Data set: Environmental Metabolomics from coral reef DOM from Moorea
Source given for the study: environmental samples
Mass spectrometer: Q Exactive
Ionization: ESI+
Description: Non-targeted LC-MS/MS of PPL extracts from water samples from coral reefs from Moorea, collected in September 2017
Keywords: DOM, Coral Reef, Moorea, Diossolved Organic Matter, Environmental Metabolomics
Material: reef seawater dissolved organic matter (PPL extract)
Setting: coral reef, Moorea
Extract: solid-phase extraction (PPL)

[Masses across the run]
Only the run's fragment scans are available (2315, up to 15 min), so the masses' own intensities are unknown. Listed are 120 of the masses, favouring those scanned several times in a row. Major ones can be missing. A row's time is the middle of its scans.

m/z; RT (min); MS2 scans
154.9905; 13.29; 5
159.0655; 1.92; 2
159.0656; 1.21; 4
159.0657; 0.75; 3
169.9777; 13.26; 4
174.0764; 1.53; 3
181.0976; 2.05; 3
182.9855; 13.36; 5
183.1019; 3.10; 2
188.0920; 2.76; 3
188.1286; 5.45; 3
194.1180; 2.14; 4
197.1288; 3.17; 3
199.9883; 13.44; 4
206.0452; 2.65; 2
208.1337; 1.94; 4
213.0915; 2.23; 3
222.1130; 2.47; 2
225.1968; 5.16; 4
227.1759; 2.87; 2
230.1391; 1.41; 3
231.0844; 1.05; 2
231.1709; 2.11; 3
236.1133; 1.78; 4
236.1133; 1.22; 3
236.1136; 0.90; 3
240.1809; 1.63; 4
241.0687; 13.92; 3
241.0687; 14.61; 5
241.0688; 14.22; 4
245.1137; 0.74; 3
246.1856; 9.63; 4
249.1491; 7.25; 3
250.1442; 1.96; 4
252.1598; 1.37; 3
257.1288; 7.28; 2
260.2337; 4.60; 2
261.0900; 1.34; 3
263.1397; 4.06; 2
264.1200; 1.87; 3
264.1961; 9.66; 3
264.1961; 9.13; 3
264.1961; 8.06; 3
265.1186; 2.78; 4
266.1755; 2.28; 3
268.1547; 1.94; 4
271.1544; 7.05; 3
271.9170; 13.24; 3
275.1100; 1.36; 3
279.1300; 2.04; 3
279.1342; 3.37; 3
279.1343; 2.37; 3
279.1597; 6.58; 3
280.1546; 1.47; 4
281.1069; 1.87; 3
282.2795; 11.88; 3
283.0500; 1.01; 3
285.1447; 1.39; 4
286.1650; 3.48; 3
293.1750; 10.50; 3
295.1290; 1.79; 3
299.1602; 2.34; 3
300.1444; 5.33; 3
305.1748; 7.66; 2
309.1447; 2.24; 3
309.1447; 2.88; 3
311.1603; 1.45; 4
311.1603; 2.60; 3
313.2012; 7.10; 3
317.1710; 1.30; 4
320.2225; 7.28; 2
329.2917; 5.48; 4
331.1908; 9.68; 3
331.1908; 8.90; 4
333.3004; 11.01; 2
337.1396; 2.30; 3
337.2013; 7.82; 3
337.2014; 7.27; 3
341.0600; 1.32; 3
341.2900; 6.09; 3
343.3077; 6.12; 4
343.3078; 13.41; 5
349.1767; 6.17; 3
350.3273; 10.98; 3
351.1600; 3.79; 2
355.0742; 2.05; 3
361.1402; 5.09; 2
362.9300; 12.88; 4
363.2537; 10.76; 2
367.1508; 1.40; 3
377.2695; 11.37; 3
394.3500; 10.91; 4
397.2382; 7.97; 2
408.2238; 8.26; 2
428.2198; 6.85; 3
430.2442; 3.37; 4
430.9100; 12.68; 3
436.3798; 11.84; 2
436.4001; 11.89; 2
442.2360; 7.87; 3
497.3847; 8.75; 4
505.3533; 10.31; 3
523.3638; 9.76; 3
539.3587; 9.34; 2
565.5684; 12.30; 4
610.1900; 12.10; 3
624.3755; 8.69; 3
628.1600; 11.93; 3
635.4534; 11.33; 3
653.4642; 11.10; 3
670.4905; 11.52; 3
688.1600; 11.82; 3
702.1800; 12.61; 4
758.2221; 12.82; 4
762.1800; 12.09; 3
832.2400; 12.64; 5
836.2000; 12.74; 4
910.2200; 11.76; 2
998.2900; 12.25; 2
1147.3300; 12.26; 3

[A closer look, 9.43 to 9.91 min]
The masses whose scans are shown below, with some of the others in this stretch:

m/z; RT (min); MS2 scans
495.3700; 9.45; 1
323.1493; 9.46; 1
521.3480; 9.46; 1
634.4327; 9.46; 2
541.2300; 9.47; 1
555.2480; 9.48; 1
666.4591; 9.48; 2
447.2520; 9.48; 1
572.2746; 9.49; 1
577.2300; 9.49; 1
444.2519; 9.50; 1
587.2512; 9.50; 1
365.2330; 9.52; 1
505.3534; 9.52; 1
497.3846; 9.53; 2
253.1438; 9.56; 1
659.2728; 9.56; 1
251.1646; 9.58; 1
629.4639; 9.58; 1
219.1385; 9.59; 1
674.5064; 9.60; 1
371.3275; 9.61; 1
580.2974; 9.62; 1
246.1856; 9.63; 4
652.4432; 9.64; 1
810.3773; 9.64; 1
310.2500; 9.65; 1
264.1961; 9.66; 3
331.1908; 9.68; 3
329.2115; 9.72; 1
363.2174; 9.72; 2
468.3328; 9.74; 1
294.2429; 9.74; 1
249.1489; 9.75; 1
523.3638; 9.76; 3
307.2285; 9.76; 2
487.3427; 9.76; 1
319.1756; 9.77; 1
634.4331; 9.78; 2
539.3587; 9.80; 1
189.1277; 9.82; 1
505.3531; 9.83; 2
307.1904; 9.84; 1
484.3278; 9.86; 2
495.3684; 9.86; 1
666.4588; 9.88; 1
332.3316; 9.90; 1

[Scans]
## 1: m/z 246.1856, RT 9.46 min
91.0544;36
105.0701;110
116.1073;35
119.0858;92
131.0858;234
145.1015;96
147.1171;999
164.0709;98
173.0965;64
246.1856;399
The ion is C16H24NO+.
Annotated peaks:
105.0701 C8H9+
119.0858 C9H11+
131.0858 C10H11+
145.1015 C11H13+
147.1171 C11H15+
173.0965 C12H13O+
246.1856 precursor

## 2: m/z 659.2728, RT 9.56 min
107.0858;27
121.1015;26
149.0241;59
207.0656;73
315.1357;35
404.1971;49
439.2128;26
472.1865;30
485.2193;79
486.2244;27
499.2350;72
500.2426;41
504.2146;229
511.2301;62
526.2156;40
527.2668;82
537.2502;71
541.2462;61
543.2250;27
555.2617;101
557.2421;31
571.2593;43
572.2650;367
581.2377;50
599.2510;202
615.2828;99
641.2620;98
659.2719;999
Best ion formula, uncertain: C35H39N4O9+.
Annotated peaks:
107.0858 C8H11+
121.1015 C9H13+
149.0241 C8H5O3+
207.0656 C11H11O4+
404.1971 C24H26N3O3+
472.1865 C27H26N3O5+
504.2146 C28H30N3O6+
527.2668 C31H35N4O4+
541.2462 C31H33N4O5+
543.2250 C30H31N4O6+
555.2617 C32H35N4O5+
571.2593 C34H37NO7+•
572.2650 C34H38NO7+
581.2377 C30H35N3O9+•
599.2510 C33H35N4O7+
615.2828 C34H39N4O7+
641.2620 C35H37N4O8+
659.2719 precursor

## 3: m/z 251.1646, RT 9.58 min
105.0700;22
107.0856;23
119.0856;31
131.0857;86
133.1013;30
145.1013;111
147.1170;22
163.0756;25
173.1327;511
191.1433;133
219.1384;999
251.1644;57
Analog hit: Methyl jasmonate | CCC=CCC1C(=O)CCC1CC(=O)OC | [M+H]+ | delta +26.0157 | +C2H2. That gives C15H22O3 ([M+H]+). The formula is firmer than the structure.
Annotated peaks:
105.0700 C8H9+
107.0856 C8H11+
119.0856 C9H11+
131.0857 C10H11+
133.1013 C10H13+
145.1013 C11H13+
147.1170 C11H15+
163.0756 C10H11O2+
173.1327 C13H17+
191.1433 C13H19O+
219.1384 C14H19O2+
251.1644 precursor

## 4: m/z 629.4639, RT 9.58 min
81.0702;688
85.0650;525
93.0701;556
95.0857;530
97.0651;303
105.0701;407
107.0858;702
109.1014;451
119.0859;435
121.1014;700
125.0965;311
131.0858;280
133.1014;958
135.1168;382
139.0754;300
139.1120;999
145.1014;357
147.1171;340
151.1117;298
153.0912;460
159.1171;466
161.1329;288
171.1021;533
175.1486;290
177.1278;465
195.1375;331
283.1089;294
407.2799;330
Candidate ion formulas, none certain: C35H65O9+ 0.78. If right, neutral C35H64O9, [M+H]+. Under C35H65O9+: assigned ions: 195.1375 C12H19O2+, 177.1278 C12H17O+, 175.1486 C13H19+, 171.1021 C9H15O3+, 161.1329 C12H17+, 159.1171 C12H15+, 153.0912 C9H13O2+, 151.1117 C10H15O+, 147.1171 C11H15+, 145.1014 C11H13+, 139.1120 C9H15O+, 139.0754 C8H11O2+, 135.1168 C10H15+, 133.1014 C10H13+, 131.0858 C10H11+, 125.0965 C8H13O+, 121.1014 C9H13+, 119.0859 C9H11+, 109.1014 C8H13+, 107.0858 C8H11+, 105.0701 C8H9+, 97.0651 C6H9O+, 95.0857 C7H11+, 93.0701 C7H9+, 85.0650 C5H9O+, 81.0702 C6H9+.

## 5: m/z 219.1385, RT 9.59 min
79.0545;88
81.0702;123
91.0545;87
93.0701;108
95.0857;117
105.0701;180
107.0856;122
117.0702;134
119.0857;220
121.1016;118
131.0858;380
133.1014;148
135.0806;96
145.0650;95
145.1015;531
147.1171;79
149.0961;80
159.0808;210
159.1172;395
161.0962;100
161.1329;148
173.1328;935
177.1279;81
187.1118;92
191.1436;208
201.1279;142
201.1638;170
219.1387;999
The ion is C14H19O2+.
Annotated peaks:
79.0545 C6H7+
81.0702 C6H9+
91.0545 C7H7+
93.0701 C7H9+
95.0857 C7H11+
105.0701 C8H9+
107.0856 C8H11+
117.0702 C9H9+
119.0857 C9H11+
121.1016 C9H13+
131.0858 C10H11+
133.1014 C10H13+
135.0806 C9H11O+
145.0650 C10H9O+
145.1015 C11H13+
147.1171 C11H15+
149.0961 C10H13O+
159.0808 C11H11O+
159.1172 C12H15+
161.0962 C11H13O+
161.1329 C12H17+
173.1328 C13H17+
177.1279 C12H17O+
187.1118 C13H15O+
191.1436 C13H19O+
201.1279 C14H17O+
219.1387 precursor

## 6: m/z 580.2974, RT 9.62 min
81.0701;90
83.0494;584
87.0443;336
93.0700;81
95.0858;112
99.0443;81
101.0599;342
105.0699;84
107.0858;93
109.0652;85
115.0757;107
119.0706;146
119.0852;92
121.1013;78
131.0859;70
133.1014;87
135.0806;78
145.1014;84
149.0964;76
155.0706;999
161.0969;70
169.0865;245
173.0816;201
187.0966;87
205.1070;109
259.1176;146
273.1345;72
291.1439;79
Ion C26H46NO13+, likely [M+NH4]+ of C26H42O13; structure open.
Annotated peaks:
81.0701 C6H9+
83.0494 C5H7O+
87.0443 C4H7O2+
93.0700 C7H9+
95.0858 C7H11+
99.0443 C5H7O2+
101.0599 C5H9O2+
105.0699 C8H9+
107.0858 C8H11+
109.0652 C7H9O+
115.0757 C6H11O2+
119.0706 C5H11O3+
119.0852 C9H11+
121.1013 C9H13+
131.0859 C10H11+
133.1014 C10H13+
135.0806 C9H11O+
145.1014 C11H13+
149.0964 C10H13O+
155.0706 C8H11O3+
161.0969 C11H13O+
169.0865 C9H13O3+
173.0816 C8H13O4+
187.0966 C9H15O4+
205.1070 C9H17O5+
259.1176 C12H19O6+
273.1345 C13H21O6+
291.1439 C13H23O7+

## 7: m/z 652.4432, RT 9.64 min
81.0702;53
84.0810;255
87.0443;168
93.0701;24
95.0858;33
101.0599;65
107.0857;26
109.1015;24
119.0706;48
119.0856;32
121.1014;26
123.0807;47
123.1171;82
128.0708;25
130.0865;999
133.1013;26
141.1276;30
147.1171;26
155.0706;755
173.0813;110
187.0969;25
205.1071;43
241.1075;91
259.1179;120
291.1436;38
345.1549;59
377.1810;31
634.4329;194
Ion C36H62NO9+, likely [M+H]+ of C36H61NO9; structure open.
Annotated peaks:
81.0702 C6H9+
84.0810 C5H10N+
87.0443 C4H7O2+
101.0599 C5H9O2+
119.0706 C5H11O3+
123.0807 C8H11O+
123.1171 C9H15+
130.0865 C6H12NO2+
155.0706 C8H11O3+
173.0813 C8H13O4+
205.1071 C9H17O5+
241.1075 C12H17O5+
259.1179 C12H19O6+
345.1549 C16H25O8+
634.4329 C36H60NO8+

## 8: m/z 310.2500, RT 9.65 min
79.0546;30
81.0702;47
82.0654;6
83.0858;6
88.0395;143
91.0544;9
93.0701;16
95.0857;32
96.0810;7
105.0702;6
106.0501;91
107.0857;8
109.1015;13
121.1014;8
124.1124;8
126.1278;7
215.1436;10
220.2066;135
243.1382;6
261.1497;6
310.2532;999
By mass alone: 124.1124 C8H14N+, 121.1014 C9H13+, 109.1015 C8H13+, 107.0857 C8H11+, 106.0501 C3H8NO3+, 96.0810 C6H10N+, 95.0857 C7H11+, 93.0701 C7H9+, 91.0544 C7H7+, 88.0395 C3H6NO2+, 81.0702 C6H9+, 79.0546 C6H7+.

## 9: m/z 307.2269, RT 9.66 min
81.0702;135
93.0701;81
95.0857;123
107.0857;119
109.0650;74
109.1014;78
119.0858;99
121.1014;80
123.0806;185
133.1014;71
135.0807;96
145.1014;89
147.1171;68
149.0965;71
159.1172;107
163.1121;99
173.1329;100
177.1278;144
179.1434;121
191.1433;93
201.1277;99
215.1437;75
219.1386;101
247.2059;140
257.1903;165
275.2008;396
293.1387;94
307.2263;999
Ion C19H31O3+, likely [M+H]+ of C19H30O3; structure open.
Annotated peaks:
81.0702 C6H9+
93.0701 C7H9+
95.0857 C7H11+
107.0857 C8H11+
109.0650 C7H9O+
109.1014 C8H13+
119.0858 C9H11+
121.1014 C9H13+
123.0806 C8H11O+
133.1014 C10H13+
135.0807 C9H11O+
145.1014 C11H13+
147.1171 C11H15+
149.0965 C10H13O+
159.1172 C12H15+
163.1121 C11H15O+
173.1329 C13H17+
177.1278 C12H17O+
179.1434 C12H19O+
191.1433 C13H19O+
219.1386 C14H19O2+
247.2059 C17H27O+
257.1903 C18H25O+
275.2008 C18H27O2+
307.2263 precursor

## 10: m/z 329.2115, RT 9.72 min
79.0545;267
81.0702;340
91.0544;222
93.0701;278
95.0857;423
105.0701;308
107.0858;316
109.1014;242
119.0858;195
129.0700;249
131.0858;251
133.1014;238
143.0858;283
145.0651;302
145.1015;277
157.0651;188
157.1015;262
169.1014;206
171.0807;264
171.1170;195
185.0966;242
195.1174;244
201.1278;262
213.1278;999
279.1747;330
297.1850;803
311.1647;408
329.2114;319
Elutes with scan 9, and the two masses fit one molecule, C19H30O3, as [M+H]+ there and [M+Na]+ here. Going by this scan only: The ion is C21H29O3+.
Annotated peaks:
79.0545 C6H7+
81.0702 C6H9+
91.0544 C7H7+
93.0701 C7H9+
95.0857 C7H11+
105.0701 C8H9+
107.0858 C8H11+
109.1014 C8H13+
119.0858 C9H11+
129.0700 C10H9+
131.0858 C10H11+
133.1014 C10H13+
143.0858 C11H11+
145.0651 C10H9O+
145.1015 C11H13+
157.0651 C11H9O+
157.1015 C12H13+
169.1014 C13H13+
171.0807 C12H11O+
171.1170 C13H15+
185.0966 C13H13O+
195.1174 C15H15+
201.1278 C14H17O+
213.1278 C15H17O+
279.1747 C20H23O+
297.1850 C20H25O2+
329.2114 precursor

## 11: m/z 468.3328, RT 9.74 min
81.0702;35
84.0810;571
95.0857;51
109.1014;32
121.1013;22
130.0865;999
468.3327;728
Best ion formula, uncertain: C26H46NO6+.
Annotated peaks:
84.0810 C5H10N+
95.0857 C7H11+
130.0865 C6H12NO2+
468.3327 precursor

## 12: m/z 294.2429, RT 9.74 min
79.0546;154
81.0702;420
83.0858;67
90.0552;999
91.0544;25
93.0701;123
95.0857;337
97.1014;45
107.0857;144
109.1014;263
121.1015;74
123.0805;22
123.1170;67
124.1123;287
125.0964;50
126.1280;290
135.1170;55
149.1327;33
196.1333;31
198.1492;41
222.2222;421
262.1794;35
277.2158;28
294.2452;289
The ion is C18H32NO2+.
Annotated peaks:
79.0546 C6H7+
81.0702 C6H9+
83.0858 C6H11+
90.0552 C3H8NO2+
93.0701 C7H9+
95.0857 C7H11+
97.1014 C7H13+
107.0857 C8H11+
109.1014 C8H13+
121.1015 C9H13+
123.1170 C9H15+
124.1123 C8H14N+
125.0964 C8H13O+
126.1280 C8H16N+
135.1170 C10H15+
198.1492 C11H20NO2+
222.2222 C15H28N+
294.2452 precursor

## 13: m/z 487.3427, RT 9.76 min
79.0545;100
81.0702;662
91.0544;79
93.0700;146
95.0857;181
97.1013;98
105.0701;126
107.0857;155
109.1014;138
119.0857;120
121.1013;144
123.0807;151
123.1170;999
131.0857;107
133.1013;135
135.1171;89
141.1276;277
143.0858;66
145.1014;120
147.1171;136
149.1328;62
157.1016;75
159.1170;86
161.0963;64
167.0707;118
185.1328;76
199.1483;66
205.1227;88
The ion is C30H47O5+.
Annotated peaks:
79.0545 C6H7+
81.0702 C6H9+
91.0544 C7H7+
93.0700 C7H9+
95.0857 C7H11+
97.1013 C7H13+
105.0701 C8H9+
107.0857 C8H11+
109.1014 C8H13+
119.0857 C9H11+
121.1013 C9H13+
123.0807 C8H11O+
123.1170 C9H15+
131.0857 C10H11+
133.1013 C10H13+
135.1171 C10H15+
141.1276 C9H17O+
143.0858 C11H11+
145.1014 C11H13+
147.1171 C11H15+
149.1328 C11H17+
157.1016 C12H13+
159.1170 C12H15+
161.0963 C11H13O+
167.0707 C9H11O3+
185.1328 C14H17+
199.1483 C15H19+
205.1227 C13H17O2+

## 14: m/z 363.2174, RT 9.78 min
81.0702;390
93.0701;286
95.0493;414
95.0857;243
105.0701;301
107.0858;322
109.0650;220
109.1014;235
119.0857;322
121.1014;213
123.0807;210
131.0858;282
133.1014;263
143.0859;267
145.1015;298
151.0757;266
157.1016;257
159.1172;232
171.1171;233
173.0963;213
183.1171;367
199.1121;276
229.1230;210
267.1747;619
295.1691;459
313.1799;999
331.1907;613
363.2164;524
Ion C21H31O5+, likely [M+H]+ of C21H30O5; structure open.
Annotated peaks:
81.0702 C6H9+
93.0701 C7H9+
95.0493 C6H7O+
95.0857 C7H11+
105.0701 C8H9+
107.0858 C8H11+
109.0650 C7H9O+
109.1014 C8H13+
119.0857 C9H11+
121.1014 C9H13+
123.0807 C8H11O+
131.0858 C10H11+
133.1014 C10H13+
143.0859 C11H11+
145.1015 C11H13+
151.0757 C9H11O2+
157.1016 C12H13+
159.1172 C12H15+
171.1171 C13H15+
173.0963 C12H13O+
183.1171 C14H15+
199.1121 C14H15O+
229.1230 C15H17O2+
267.1747 C19H23O+
295.1691 C20H23O2+
313.1799 C20H25O3+
331.1907 C20H27O4+
363.2164 precursor

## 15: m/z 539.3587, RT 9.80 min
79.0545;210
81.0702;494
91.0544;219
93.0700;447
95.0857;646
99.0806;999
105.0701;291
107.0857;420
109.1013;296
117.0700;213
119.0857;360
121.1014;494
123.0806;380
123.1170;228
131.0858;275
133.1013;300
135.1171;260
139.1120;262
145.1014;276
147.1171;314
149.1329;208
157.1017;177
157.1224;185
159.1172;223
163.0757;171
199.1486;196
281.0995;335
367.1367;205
Ion C30H51O8+, likely [M+H]+ of C30H50O8; structure open.
Annotated peaks:
79.0545 C6H7+
81.0702 C6H9+
91.0544 C7H7+
93.0700 C7H9+
95.0857 C7H11+
99.0806 C6H11O+
105.0701 C8H9+
107.0857 C8H11+
109.1013 C8H13+
117.0700 C9H9+
119.0857 C9H11+
121.1014 C9H13+
123.0806 C8H11O+
123.1170 C9H15+
131.0858 C10H11+
133.1013 C10H13+
135.1171 C10H15+
139.1120 C9H15O+
145.1014 C11H13+
147.1171 C11H15+
149.1329 C11H17+
157.1017 C12H13+
157.1224 C9H17O2+
159.1172 C12H15+
163.0757 C10H11O2+
199.1486 C15H19+

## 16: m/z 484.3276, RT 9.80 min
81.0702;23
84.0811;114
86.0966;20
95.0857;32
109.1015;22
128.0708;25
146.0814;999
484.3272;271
Best ion formula, uncertain: C26H46NO7+. A better scan would help confirm this.
Annotated peaks:
84.0811 C5H10N+
146.0814 C6H12NO3+
484.3272 precursor

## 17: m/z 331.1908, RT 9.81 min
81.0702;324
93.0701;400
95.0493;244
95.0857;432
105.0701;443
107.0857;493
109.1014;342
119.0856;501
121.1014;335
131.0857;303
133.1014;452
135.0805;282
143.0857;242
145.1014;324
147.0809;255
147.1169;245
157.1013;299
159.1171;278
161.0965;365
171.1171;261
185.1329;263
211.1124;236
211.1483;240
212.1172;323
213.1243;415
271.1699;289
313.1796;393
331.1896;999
The ion is C20H27O4+.
Annotated peaks:
81.0702 C6H9+
93.0701 C7H9+
95.0493 C6H7O+
95.0857 C7H11+
105.0701 C8H9+
107.0857 C8H11+
109.1014 C8H13+
119.0856 C9H11+
121.1014 C9H13+
131.0857 C10H11+
133.1014 C10H13+
135.0805 C9H11O+
143.0857 C11H11+
145.1014 C11H13+
147.0809 C10H11O+
147.1169 C11H15+
157.1013 C12H13+
159.1171 C12H15+
161.0965 C11H13O+
171.1171 C13H15+
185.1329 C14H17+
211.1124 C15H15O+
211.1483 C16H19+
271.1699 C18H23O2+
313.1796 C20H25O3+
331.1896 precursor

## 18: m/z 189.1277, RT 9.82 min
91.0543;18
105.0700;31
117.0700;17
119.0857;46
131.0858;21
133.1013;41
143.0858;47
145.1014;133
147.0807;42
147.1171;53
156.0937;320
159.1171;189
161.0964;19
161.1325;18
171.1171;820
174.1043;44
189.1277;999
The ion is C13H17O+.
Annotated peaks:
119.0857 C9H11+
133.1013 C10H13+
143.0858 C11H11+
145.1014 C11H13+
147.0807 C10H11O+
147.1171 C11H15+
156.0937 C12H12+•
159.1171 C12H15+
171.1171 C13H15+
189.1277 precursor

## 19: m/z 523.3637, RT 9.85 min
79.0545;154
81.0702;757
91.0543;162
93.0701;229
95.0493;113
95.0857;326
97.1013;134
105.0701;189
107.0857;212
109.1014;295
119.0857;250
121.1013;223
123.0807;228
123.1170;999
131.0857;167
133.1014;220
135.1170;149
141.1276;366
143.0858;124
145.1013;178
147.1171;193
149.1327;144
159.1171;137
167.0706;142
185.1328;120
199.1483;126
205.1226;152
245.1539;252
Ion C30H51O7+, likely [M+H]+ of C30H50O7; structure open.
Annotated peaks:
79.0545 C6H7+
81.0702 C6H9+
91.0543 C7H7+
93.0701 C7H9+
95.0493 C6H7O+
95.0857 C7H11+
97.1013 C7H13+
105.0701 C8H9+
107.0857 C8H11+
109.1014 C8H13+
119.0857 C9H11+
121.1013 C9H13+
123.0807 C8H11O+
123.1170 C9H15+
131.0857 C10H11+
133.1014 C10H13+
135.1170 C10H15+
141.1276 C9H17O+
143.0858 C11H11+
145.1013 C11H13+
147.1171 C11H15+
149.1327 C11H17+
159.1171 C12H15+
167.0706 C9H11O3+
185.1328 C14H17+
199.1483 C15H19+
205.1226 C13H17O2+
245.1539 C16H21O2+

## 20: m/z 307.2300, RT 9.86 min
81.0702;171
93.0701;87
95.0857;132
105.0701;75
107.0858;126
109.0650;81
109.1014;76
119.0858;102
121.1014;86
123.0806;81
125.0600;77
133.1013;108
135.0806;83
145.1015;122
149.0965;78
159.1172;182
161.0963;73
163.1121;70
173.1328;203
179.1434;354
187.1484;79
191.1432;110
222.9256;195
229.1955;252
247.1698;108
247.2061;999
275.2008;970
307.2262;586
Best ion formula, uncertain: C19H31O3+.
Annotated peaks:
81.0702 C6H9+
93.0701 C7H9+
95.0857 C7H11+
105.0701 C8H9+
107.0858 C8H11+
109.0650 C7H9O+
109.1014 C8H13+
119.0858 C9H11+
121.1014 C9H13+
123.0806 C8H11O+
125.0600 C7H9O2+
133.1013 C10H13+
135.0806 C9H11O+
145.1015 C11H13+
149.0965 C10H13O+
159.1172 C12H15+
161.0963 C11H13O+
163.1121 C11H15O+
173.1328 C13H17+
179.1434 C12H19O+
187.1484 C14H19+
191.1432 C13H19O+
229.1955 C17H25+
247.1698 C16H23O2+
247.2061 C17H27O+
275.2008 C18H27O2+
307.2262 precursor

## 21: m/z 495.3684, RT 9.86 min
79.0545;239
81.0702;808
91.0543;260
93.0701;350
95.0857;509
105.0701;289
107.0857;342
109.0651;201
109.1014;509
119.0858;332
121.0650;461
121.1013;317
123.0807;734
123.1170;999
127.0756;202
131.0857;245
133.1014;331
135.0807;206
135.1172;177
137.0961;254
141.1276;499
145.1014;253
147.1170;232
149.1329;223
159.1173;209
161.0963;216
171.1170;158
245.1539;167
Candidate ion formulas, none certain: C29H51O6+ 0.90. If right, neutral C29H50O6, [M+H]+. Under C29H51O6+: fragment formulas: 245.1539 C16H21O2+, 171.1170 C13H15+, 161.0963 C11H13O+, 159.1173 C12H15+, 149.1329 C11H17+, 147.1170 C11H15+, 145.1014 C11H13+, 141.1276 C9H17O+, 137.0961 C9H13O+, 135.1172 C10H15+, 135.0807 C9H11O+, 133.1014 C10H13+, 131.0857 C10H11+, 127.0756 C7H11O2+, 123.1170 C9H15+, 123.0807 C8H11O+, 121.1013 C9H13+, 121.0650 C8H9O+, 119.0858 C9H11+, 109.1014 C8H13+, 109.0651 C7H9O+, 107.0857 C8H11+, 105.0701 C8H9+, 95.0857 C7H11+, 93.0701 C7H9+, 91.0543 C7H7+, 81.0702 C6H9+, 79.0545 C6H7+.

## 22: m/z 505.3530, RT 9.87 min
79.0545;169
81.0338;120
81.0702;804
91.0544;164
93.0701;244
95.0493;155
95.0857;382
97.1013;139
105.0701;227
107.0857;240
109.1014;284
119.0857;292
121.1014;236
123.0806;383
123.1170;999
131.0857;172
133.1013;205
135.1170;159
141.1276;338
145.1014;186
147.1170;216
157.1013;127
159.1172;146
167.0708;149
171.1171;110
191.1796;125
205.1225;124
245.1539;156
Elutes with scan 19, and together they fit one molecule, C30H50O7, as [M+H]+ there and [M+H-H2O]+ here. That would make the ion C30H49O6+.
Annotated peaks:
79.0545 C6H7+
81.0702 C6H9+
91.0544 C7H7+
93.0701 C7H9+
95.0493 C6H7O+
95.0857 C7H11+
105.0701 C8H9+
107.0857 C8H11+
109.1014 C8H13+
119.0857 C9H11+
121.1014 C9H13+
123.1170 C9H15+
131.0857 C10H11+
133.1013 C10H13+
135.1170 C10H15+
145.1014 C11H13+
147.1170 C11H15+
157.1013 C12H13+
159.1172 C12H15+
167.0708 C9H11O3+
171.1171 C13H15+
205.1225 C13H17O2+

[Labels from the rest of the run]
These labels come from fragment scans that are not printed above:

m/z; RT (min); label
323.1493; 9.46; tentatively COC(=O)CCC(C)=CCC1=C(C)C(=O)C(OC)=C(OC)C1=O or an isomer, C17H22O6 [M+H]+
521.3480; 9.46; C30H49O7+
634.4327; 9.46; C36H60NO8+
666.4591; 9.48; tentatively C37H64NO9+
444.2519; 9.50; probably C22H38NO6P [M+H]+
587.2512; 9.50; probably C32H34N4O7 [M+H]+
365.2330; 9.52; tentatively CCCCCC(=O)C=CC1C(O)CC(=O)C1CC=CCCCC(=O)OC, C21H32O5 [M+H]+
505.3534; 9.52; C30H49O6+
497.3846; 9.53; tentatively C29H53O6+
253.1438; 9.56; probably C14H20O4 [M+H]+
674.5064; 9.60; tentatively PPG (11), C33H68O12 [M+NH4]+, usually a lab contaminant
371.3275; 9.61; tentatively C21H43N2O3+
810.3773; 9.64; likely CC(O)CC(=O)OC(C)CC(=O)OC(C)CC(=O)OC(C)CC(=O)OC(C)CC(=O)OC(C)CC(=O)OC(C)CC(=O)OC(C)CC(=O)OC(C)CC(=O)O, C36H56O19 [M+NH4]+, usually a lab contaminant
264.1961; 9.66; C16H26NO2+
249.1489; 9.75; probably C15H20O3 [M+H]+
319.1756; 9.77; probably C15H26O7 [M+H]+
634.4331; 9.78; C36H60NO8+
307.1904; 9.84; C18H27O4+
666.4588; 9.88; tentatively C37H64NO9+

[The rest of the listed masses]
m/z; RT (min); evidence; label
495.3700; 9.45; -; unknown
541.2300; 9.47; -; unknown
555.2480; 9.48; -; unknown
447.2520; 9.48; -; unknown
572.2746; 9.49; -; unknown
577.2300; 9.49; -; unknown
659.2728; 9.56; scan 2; tentatively C35H39N4O9+
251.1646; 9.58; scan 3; probably C15H22O3 [M+H]+
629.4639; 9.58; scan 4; unknown
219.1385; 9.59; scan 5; C14H19O2+
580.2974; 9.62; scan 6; probably C26H42O13 [M+NH4]+
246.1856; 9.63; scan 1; C16H24NO+
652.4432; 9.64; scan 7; probably C36H61NO9 [M+H]+
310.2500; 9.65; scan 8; unknown
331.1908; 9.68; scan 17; C20H27O4+
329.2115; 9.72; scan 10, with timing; C21H29O3+, though it may just be [M+Na]+ of the molecule that gives 307.2285 (C19H30O3)
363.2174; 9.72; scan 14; probably C21H30O5 [M+H]+
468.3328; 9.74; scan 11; tentatively C26H46NO6+
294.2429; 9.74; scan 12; C18H32NO2+
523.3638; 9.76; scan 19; probably C30H50O7 [M+H]+
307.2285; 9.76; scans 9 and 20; probably C19H30O3 [M+H]+
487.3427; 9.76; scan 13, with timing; probably [M+H-2H2O]+ of the molecule that gives 523.3638 (C30H50O7)
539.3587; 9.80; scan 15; probably C30H50O8 [M+H]+
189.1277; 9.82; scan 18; C13H17O+
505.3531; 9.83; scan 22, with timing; probably [M+H-H2O]+ of the molecule that gives 523.3638 (C30H50O7)
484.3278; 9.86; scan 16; tentatively C26H46NO7+
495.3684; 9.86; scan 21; unknown
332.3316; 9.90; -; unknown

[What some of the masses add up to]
- At 9.76 min, 3 masses probably come from one molecule, C30H50O7: 523.3638 [M+H]+, 505.3531 [M+H-H2O]+ and 487.3427 [M+H-2H2O]+.